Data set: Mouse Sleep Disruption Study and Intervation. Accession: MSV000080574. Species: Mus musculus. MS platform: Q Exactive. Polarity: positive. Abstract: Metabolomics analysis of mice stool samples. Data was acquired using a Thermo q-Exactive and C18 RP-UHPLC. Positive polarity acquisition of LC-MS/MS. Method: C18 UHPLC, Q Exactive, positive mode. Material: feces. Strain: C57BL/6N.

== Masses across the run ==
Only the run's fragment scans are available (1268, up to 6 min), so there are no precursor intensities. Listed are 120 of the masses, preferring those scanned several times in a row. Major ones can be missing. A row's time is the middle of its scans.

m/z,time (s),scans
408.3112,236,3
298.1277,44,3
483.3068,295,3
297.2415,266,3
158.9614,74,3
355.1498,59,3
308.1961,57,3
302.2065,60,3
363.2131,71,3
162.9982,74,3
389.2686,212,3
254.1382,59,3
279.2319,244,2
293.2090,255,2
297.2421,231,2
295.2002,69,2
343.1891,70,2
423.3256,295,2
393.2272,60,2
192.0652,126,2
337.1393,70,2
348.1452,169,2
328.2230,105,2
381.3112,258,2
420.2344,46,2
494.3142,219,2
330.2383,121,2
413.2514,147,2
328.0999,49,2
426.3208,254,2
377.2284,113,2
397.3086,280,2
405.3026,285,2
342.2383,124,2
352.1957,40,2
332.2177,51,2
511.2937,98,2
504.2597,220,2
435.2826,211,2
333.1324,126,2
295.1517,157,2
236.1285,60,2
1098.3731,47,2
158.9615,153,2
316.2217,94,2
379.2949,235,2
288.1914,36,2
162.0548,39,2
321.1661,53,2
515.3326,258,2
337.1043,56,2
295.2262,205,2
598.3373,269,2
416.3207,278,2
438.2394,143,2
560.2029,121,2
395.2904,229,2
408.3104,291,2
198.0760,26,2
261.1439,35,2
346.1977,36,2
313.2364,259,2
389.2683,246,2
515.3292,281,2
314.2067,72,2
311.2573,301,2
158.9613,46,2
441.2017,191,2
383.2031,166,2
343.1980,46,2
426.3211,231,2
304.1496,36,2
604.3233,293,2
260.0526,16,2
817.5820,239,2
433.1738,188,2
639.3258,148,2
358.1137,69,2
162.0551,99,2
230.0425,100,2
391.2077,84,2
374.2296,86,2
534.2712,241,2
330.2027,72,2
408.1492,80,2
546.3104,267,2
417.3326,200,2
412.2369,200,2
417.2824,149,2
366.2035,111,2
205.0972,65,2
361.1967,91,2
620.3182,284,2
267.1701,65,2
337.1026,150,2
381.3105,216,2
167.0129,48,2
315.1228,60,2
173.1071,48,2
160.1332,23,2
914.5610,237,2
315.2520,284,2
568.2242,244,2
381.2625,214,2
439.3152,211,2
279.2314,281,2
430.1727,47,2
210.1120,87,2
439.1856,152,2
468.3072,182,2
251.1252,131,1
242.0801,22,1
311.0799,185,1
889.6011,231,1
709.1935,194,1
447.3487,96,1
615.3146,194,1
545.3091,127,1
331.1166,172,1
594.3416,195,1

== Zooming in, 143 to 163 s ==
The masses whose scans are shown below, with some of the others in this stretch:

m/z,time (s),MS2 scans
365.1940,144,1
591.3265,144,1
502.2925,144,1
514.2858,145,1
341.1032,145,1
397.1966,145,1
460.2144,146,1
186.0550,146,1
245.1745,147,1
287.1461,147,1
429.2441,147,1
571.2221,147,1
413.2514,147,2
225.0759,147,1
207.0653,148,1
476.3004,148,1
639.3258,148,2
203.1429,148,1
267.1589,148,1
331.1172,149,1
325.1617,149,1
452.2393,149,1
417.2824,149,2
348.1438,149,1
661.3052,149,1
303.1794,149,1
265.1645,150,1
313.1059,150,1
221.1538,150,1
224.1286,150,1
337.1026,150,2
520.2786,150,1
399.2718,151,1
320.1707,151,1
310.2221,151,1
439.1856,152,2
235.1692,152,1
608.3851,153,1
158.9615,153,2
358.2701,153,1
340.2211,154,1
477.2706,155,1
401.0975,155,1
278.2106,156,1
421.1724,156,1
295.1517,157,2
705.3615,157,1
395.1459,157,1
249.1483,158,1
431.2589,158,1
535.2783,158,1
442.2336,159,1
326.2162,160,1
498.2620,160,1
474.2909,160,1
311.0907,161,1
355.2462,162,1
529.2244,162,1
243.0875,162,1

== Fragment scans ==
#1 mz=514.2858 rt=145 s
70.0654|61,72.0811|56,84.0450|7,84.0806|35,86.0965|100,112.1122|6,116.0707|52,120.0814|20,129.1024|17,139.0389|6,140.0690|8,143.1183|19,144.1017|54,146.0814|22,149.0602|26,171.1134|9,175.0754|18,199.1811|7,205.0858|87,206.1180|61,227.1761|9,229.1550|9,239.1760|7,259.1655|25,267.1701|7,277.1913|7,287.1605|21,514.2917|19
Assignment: Low-mass fragments fit 116.0707 C5H10NO2+, 86.0965 C5H12N+, 84.0806 C5H10N+, 72.0811 C4H10N+, 70.0654 C4H8N+. Commonly read as 86.0965 (leucine or isoleucine immonium), 84.0806 (lysine or pipecolate immonium), 70.0654 (proline immonium), though other structures fit. No formula scored well. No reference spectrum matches.

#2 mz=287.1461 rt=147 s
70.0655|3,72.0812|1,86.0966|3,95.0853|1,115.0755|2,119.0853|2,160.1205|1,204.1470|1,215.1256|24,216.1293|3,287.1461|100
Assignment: Low-mass fragments fit 119.0853 C9H11+, 115.0755 C6H11O2+, 86.0966 C5H12N+, 72.0812 C4H10N+, 70.0655 C4H8N+. No formula scored well. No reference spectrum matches.

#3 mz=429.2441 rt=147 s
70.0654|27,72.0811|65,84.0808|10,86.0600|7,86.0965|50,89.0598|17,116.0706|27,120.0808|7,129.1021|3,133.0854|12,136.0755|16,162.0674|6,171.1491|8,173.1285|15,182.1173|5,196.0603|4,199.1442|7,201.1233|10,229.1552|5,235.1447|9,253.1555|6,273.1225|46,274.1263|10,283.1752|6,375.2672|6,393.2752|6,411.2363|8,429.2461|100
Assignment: Low-mass fragments fit 116.0706 C5H10NO2+, 89.0598 C4H9O2+, 86.0965 C5H12N+, 72.0811 C4H10N+, 70.0654 C4H8N+. Commonly read as 89.0598 (polyethylene glycol unit), 86.0965 (leucine or isoleucine immonium), 70.0654 (proline immonium), though other structures fit. No formula scored well. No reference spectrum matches.

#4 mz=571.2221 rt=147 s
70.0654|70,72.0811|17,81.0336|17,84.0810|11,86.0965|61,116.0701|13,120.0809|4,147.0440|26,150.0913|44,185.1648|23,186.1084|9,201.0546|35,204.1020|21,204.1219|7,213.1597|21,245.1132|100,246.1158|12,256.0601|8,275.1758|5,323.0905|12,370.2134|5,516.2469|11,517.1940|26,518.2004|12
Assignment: Low-mass fragments fit 116.0701 C5H10NO2+, 86.0965 C5H12N+, 84.0810 C5H10N+, 72.0811 C4H10N+, 70.0654 C4H8N+. Commonly read as 86.0965 (leucine or isoleucine immonium), 70.0654 (proline immonium), though other structures fit. Formula candidates: C36H31N2O5+ 0.27. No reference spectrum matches.

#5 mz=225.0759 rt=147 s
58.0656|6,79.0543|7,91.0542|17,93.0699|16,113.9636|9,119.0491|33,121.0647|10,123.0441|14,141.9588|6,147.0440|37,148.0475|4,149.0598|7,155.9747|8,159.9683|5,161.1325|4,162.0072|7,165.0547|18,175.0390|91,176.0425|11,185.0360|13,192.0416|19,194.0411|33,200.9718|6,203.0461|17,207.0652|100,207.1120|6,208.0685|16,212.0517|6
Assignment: The precursor loses H2O (water) to 207.0652. Marker ions: 147.0440 coumaroyl acylium. C11H12O5, [M+H]+: Sinapic acid or an isomer (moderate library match). COc1cc(C=CC(=O)O)cc(OC)c1O. Belongs to Phenylpropanoids and polyketides > Cinnamic acids and derivatives.

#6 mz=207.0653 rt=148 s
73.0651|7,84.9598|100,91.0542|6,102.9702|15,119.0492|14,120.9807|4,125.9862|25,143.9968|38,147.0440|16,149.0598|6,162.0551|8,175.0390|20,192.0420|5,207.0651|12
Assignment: Comes out with scan 5, and the two masses fit one molecule, C11H12O5, as [M+H]+ there and [M+H-H2O]+ here. Without that clue: Probably not a sample metabolite as such: calcium adduct ion, CaC5H15N2O4+. (p = 0.87)

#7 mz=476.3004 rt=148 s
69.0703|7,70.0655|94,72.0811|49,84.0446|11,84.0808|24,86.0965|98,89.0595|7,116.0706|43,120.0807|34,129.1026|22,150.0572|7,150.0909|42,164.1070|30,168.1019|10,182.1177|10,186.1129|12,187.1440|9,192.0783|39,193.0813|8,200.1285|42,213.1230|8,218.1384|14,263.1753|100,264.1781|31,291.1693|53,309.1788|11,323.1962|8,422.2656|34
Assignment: Low-mass fragments fit 120.0807 C8H10N+, 116.0706 C5H10NO2+, 86.0965 C5H12N+, 72.0811 C4H10N+, 70.0655 C4H8N+. Commonly read as 120.0807 (phenylalanine immonium), 86.0965 (leucine or isoleucine immonium), 70.0655 (proline immonium), though other structures fit. No formula scored well. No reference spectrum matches.

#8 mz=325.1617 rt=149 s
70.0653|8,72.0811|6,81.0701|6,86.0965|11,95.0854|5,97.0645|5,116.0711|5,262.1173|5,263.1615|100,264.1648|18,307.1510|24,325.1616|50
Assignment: Mass differences fit H2O to 307.1510. Formula candidates: C12H25N2O8+ 0.52. The first would be C12H24N2O8 as [M+H]+. Assuming C12H25N2O8+: peaks explained: 307.1510 C12H23N2O7+, 263.1615 C11H23N2O5+, 86.0965 C5H12N+, 81.0701 C6H9+, 72.0811 C4H10N+, 70.0653 C4H8N+. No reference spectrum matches.

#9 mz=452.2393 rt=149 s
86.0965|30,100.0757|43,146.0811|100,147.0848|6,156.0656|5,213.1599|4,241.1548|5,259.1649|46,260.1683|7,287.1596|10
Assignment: Assigned product ions: 287.1596 C13H23N2O5+, 259.1649 C12H23N2O4+, 241.1548 C12H21N2O3+, 146.0811 C6H12NO3+, 100.0757 C5H10NO+, 86.0965 C5H12N+. Likely formula C22H33N3O7 ([M+H]+, ion C22H34N3O7+). (p = 0.90) Likely class: Carboxylic acids and derivatives.

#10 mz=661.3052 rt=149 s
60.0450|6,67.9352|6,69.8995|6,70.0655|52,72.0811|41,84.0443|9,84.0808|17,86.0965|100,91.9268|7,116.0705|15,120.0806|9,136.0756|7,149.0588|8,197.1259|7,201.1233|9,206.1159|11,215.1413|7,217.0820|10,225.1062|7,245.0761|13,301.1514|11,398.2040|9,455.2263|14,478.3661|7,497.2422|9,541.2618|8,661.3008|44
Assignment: Likely formula C30H46N4O11 ([M+Na]+, ion C30H46N4NaO11+). A better scan would help confirm this. (p = 0.83).
Ranked candidates for C30H46N4O11 [M+Na]+:
- CC(C)CC(NC(=O)C(NCC(=O)C(O)C(O)C(O)CO)C(C)O)C(=O)NC(Cc1ccccc1)C(=O)N1CCCC1C(=O)O (in silico) 0.08
- CC(C)CC(NC(=O)C1CCCN1C(=O)C(NCC(=O)C(O)C(O)C(O)CO)C(C)O)C(=O)NC(Cc1ccccc1)C(=O)O (in silico) 0.06
- other 0.86

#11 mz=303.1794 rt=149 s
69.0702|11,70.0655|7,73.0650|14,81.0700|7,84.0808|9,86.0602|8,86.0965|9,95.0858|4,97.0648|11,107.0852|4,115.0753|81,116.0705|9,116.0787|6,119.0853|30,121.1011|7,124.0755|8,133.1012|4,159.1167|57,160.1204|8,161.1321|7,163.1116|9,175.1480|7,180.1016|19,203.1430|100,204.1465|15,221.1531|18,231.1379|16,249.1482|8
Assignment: Fragments: 203.1430 C14H19O+, 159.1167 C12H15+, 119.0853 C9H11+, 115.0753 C6H11O2+. Likely formula C15H26O6 ([M+H]+, ion C15H27O6+). (p = 0.75)

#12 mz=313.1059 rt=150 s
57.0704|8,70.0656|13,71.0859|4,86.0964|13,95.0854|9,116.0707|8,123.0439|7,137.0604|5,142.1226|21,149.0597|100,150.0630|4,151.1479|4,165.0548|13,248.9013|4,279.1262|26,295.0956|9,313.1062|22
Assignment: Low-mass fragments fit 116.0707 C5H10NO2+, 95.0854 C7H11+, 86.0964 C5H12N+, 70.0656 C4H8N+, 57.0704 C4H9+. Formula candidates: C10H21N2O7S+ 0.52. The first would be C10H20N2O7S as [M+H]+. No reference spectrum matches.

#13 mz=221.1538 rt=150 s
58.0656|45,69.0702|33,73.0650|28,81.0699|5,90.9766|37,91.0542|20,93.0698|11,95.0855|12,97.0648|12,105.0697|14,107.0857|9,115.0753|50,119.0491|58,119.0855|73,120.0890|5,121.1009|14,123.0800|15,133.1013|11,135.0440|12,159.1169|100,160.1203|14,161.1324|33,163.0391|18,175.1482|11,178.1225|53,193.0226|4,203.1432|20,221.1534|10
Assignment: Mass differences fit H2O to 203.1432, CH2O2 to 175.1482, C2H4O2 to 161.1324. Peaks explained: 159.1169 C12H15+, 119.0855 C9H11+. Likely formula C14H20O2 ([M+H]+, ion C14H21O2+). (p = 0.86)

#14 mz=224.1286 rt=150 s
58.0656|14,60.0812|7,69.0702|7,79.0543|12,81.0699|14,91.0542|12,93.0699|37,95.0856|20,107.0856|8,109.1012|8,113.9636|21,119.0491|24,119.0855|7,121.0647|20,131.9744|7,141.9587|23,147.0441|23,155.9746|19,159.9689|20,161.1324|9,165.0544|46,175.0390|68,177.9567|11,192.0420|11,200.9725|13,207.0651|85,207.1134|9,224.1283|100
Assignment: Mass differences fit C3H9N to 165.0544, C5H7NO3 to 95.0856. Assigned ions: 165.0544 C9H9O3+, 93.0699 C7H9+. Best ion formula, uncertain: C12H18NO3+.

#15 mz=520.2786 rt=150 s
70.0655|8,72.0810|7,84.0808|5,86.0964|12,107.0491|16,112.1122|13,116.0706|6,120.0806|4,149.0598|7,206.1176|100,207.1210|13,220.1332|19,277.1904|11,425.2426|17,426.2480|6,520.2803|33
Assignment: Likely formula C22H41N5O7S ([M+H]+, ion C22H42N5O7S+). A better scan would help confirm this. (p = 0.87)

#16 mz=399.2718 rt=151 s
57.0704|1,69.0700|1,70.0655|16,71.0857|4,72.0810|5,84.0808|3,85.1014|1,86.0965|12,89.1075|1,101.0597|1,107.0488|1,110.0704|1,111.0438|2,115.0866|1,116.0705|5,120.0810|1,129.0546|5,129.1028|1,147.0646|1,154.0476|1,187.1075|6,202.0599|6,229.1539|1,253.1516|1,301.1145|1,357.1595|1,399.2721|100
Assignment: Low-mass fragments fit 116.0705 C5H10NO2+, 86.0965 C5H12N+, 72.0810 C4H10N+, 71.0857 C5H11+, 70.0655 C4H8N+. Commonly read as 86.0965 (leucine or isoleucine immonium), 70.0655 (proline immonium), though other structures fit. No formula scored well. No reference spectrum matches.

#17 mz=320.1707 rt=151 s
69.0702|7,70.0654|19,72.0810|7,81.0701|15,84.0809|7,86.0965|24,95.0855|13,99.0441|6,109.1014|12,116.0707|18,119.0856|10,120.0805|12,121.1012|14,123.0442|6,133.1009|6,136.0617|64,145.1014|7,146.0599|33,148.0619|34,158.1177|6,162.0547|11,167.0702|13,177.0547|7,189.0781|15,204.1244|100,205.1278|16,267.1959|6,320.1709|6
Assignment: Fragment formulas: 204.1244 C10H14N5+, 148.0619 C6H6N5+, 136.0617 C5H6N5+. [M+H]+ of C15H21N5O3; a weak lead is CC(C)=CCNc1ncnc2c1ncn2C1CC(O)C(CO)O1 or something close to it. (p = 0.50).
Ranked candidates for C15H21N5O3 [M+H]+:
- CC(C)=CCNc1ncnc2c1ncn2C1CC(O)C(CO)O1 0.20
- 5  -Deoxy-deoxyzeatin riboside, CC(C)=CCNc1ncnc2c1ncn2C1OC(C)C(O)C1O 0.06
- other 0.74

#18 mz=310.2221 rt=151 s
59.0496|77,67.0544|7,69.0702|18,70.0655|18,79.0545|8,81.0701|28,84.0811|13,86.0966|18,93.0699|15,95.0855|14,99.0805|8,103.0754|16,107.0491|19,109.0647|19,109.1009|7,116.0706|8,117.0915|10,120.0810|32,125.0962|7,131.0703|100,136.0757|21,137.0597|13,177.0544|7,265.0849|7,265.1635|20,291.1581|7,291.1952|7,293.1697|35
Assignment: Mass differences fit C2H7N to 265.1635. Best ion formula, uncertain: C14H32NO6+. The call may need more than this one scan. (p = 0.71)

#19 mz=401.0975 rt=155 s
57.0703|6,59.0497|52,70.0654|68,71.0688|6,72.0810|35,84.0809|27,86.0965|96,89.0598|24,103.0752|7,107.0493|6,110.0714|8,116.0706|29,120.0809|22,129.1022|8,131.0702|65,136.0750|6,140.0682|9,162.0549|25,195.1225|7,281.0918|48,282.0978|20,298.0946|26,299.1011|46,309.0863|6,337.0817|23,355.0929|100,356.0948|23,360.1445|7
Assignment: Mass differences fit CH2O2 to 355.0929, CH2O2 + H2O to 337.0817. Formula candidates: C19H17N2O8+ 0.84. The first would be C19H16N2O8 as [M+H]+. Assuming C19H17N2O8+: assigned product ions: 355.0929 C18H15N2O6+, 70.0654 C4H8N+, 59.0497 C3H7O+. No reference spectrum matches.

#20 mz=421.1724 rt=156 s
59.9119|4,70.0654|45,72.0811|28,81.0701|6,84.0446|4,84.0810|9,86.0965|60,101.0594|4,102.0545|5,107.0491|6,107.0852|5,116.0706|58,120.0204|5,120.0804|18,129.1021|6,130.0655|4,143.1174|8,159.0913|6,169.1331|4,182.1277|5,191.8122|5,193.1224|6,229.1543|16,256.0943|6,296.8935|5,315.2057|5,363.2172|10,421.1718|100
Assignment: Low-mass fragments fit 120.0804 C8H10N+, 116.0706 C5H10NO2+, 86.0965 C5H12N+, 72.0811 C4H10N+, 70.0654 C4H8N+. Commonly read as 120.0804 (phenylalanine immonium), 86.0965 (leucine or isoleucine immonium), 70.0654 (proline immonium), though other structures fit. No formula scored well. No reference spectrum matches.

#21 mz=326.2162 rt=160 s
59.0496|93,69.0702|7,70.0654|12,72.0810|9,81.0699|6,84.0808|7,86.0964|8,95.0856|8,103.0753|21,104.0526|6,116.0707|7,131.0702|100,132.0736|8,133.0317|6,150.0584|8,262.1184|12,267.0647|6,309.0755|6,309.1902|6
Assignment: Peaks explained: 131.0702 C6H11O3+, 59.0496 C3H7O+. Likely formula C14H28O7 ([M+NH4]+, ion C14H32NO7+). (p = 0.97)

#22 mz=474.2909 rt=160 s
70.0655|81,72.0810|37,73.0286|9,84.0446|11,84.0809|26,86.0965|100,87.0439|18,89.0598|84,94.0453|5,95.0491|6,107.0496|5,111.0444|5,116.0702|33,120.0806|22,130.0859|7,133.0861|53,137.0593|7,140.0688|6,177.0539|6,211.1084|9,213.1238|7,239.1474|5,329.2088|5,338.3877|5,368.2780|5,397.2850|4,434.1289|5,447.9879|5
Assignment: Peaks explained: 137.0593 C8H9O2+, 133.0861 C6H13O3+, 95.0491 C6H7O+, 89.0598 C4H9O2+, 87.0439 C4H7O2+, 73.0286 C3H5O2+. Ion formula C20H44NO11+; adduct and structure open. (p = 0.93)

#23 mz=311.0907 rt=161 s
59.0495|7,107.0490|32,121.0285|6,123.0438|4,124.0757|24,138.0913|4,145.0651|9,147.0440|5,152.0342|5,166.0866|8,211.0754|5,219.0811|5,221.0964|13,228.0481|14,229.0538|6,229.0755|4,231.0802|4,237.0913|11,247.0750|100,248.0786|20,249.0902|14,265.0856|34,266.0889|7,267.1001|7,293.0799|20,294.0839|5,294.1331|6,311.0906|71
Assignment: Peaks explained: 293.0799 C18H13O4+, 265.0856 C17H13O3+, 247.0750 C17H11O2+, 107.0490 C7H7O+. Ion formula C18H15O5+; adduct and structure open. (p = 0.96)

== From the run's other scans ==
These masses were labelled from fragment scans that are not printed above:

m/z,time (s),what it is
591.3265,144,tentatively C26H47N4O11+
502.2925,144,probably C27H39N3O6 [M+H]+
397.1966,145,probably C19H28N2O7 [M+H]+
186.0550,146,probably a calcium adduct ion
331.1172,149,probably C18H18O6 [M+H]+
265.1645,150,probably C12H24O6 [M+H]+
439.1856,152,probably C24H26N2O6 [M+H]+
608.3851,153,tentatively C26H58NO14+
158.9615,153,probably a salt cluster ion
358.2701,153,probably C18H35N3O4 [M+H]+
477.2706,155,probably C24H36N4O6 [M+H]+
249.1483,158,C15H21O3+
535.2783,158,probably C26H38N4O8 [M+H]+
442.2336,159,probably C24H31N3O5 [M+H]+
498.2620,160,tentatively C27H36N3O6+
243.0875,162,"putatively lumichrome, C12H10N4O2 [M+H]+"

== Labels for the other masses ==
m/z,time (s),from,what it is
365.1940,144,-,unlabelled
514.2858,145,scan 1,unlabelled
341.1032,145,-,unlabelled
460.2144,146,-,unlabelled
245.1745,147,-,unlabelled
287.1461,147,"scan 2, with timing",probably [M+Na]+ of the molecule that gives 265.1645 (C12H24O6)
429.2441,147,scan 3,unlabelled
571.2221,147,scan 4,unlabelled
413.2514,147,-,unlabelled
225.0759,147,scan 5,"tentatively Sinapic acid or an isomer, C11H12O5 [M+H]+"
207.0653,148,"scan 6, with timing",probably [M+H-H2O]+ of the molecule that gives 225.0759 (tentatively Sinapic acid or an isomer)
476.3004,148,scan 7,unlabelled
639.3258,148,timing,probably [M+H]+ of the molecule that gives 661.3052 (C30H46N4O11)
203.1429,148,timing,probably [M+H-H2O]+ of the molecule that gives 221.1538 (C14H20O2)
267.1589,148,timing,probably [M+H-2H2O]+ of the molecule that gives 303.1794 (C15H26O6)
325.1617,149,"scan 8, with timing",probably [M+Na]+ of the molecule that gives 303.1794 (C15H26O6)
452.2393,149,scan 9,probably C22H33N3O7 [M+H]+
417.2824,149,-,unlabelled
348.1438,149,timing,probably [M+NH4]+ of the molecule that gives 331.1172 (C18H18O6)
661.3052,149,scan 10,probably C30H46N4O11 [M+Na]+
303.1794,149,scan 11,probably C15H26O6 [M+H]+
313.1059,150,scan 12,unlabelled
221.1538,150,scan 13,probably C14H20O2 [M+H]+
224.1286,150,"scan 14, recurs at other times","tentatively C12H18NO3+ (perhaps background, or a peak's tail)"
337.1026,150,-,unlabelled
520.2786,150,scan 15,probably C22H41N5O7S [M+H]+
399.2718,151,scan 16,unlabelled
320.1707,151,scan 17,"tentatively CC(C)=CCNc1ncnc2c1ncn2C1CC(O)C(CO)O1 or an isomer, C15H21N5O3 [M+H]+"
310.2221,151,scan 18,tentatively C14H32NO6+
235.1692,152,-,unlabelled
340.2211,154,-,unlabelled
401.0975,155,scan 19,unlabelled
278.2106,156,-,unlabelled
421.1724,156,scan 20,unlabelled
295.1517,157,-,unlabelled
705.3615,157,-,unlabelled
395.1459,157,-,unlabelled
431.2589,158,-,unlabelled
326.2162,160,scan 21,probably C14H28O7 [M+NH4]+
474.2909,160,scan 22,C20H44NO11+
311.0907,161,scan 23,C18H15O5+
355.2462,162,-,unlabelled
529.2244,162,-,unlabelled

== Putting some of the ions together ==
- At 147 s, 2 masses probably come from one molecule, tentatively Sinapic acid or an isomer (C11H12O5): 225.0759 [M+H]+ and 207.0653 [M+H-H2O]+.
- At 149 s, 2 masses probably come from one molecule, C18H18O6: 331.1172 [M+H]+ and 348.1438 [M+NH4]+.
- At 149 s, 2 masses probably come from one molecule, C30H46N4O11: 661.3052 [M+Na]+ and 639.3258 [M+H]+.
- At 149 s, 3 masses probably come from one molecule, C15H26O6: 303.1794 [M+H]+, 325.1617 [M+Na]+ and 267.1589 [M+H-2H2O]+.
- At 150 s, 2 masses probably come from one molecule, C12H24O6: 265.1645 [M+H]+ and 287.1461 [M+Na]+.
- At 150 s, 2 masses probably come from one molecule, C14H20O2: 221.1538 [M+H]+ and 203.1429 [M+H-H2O]+.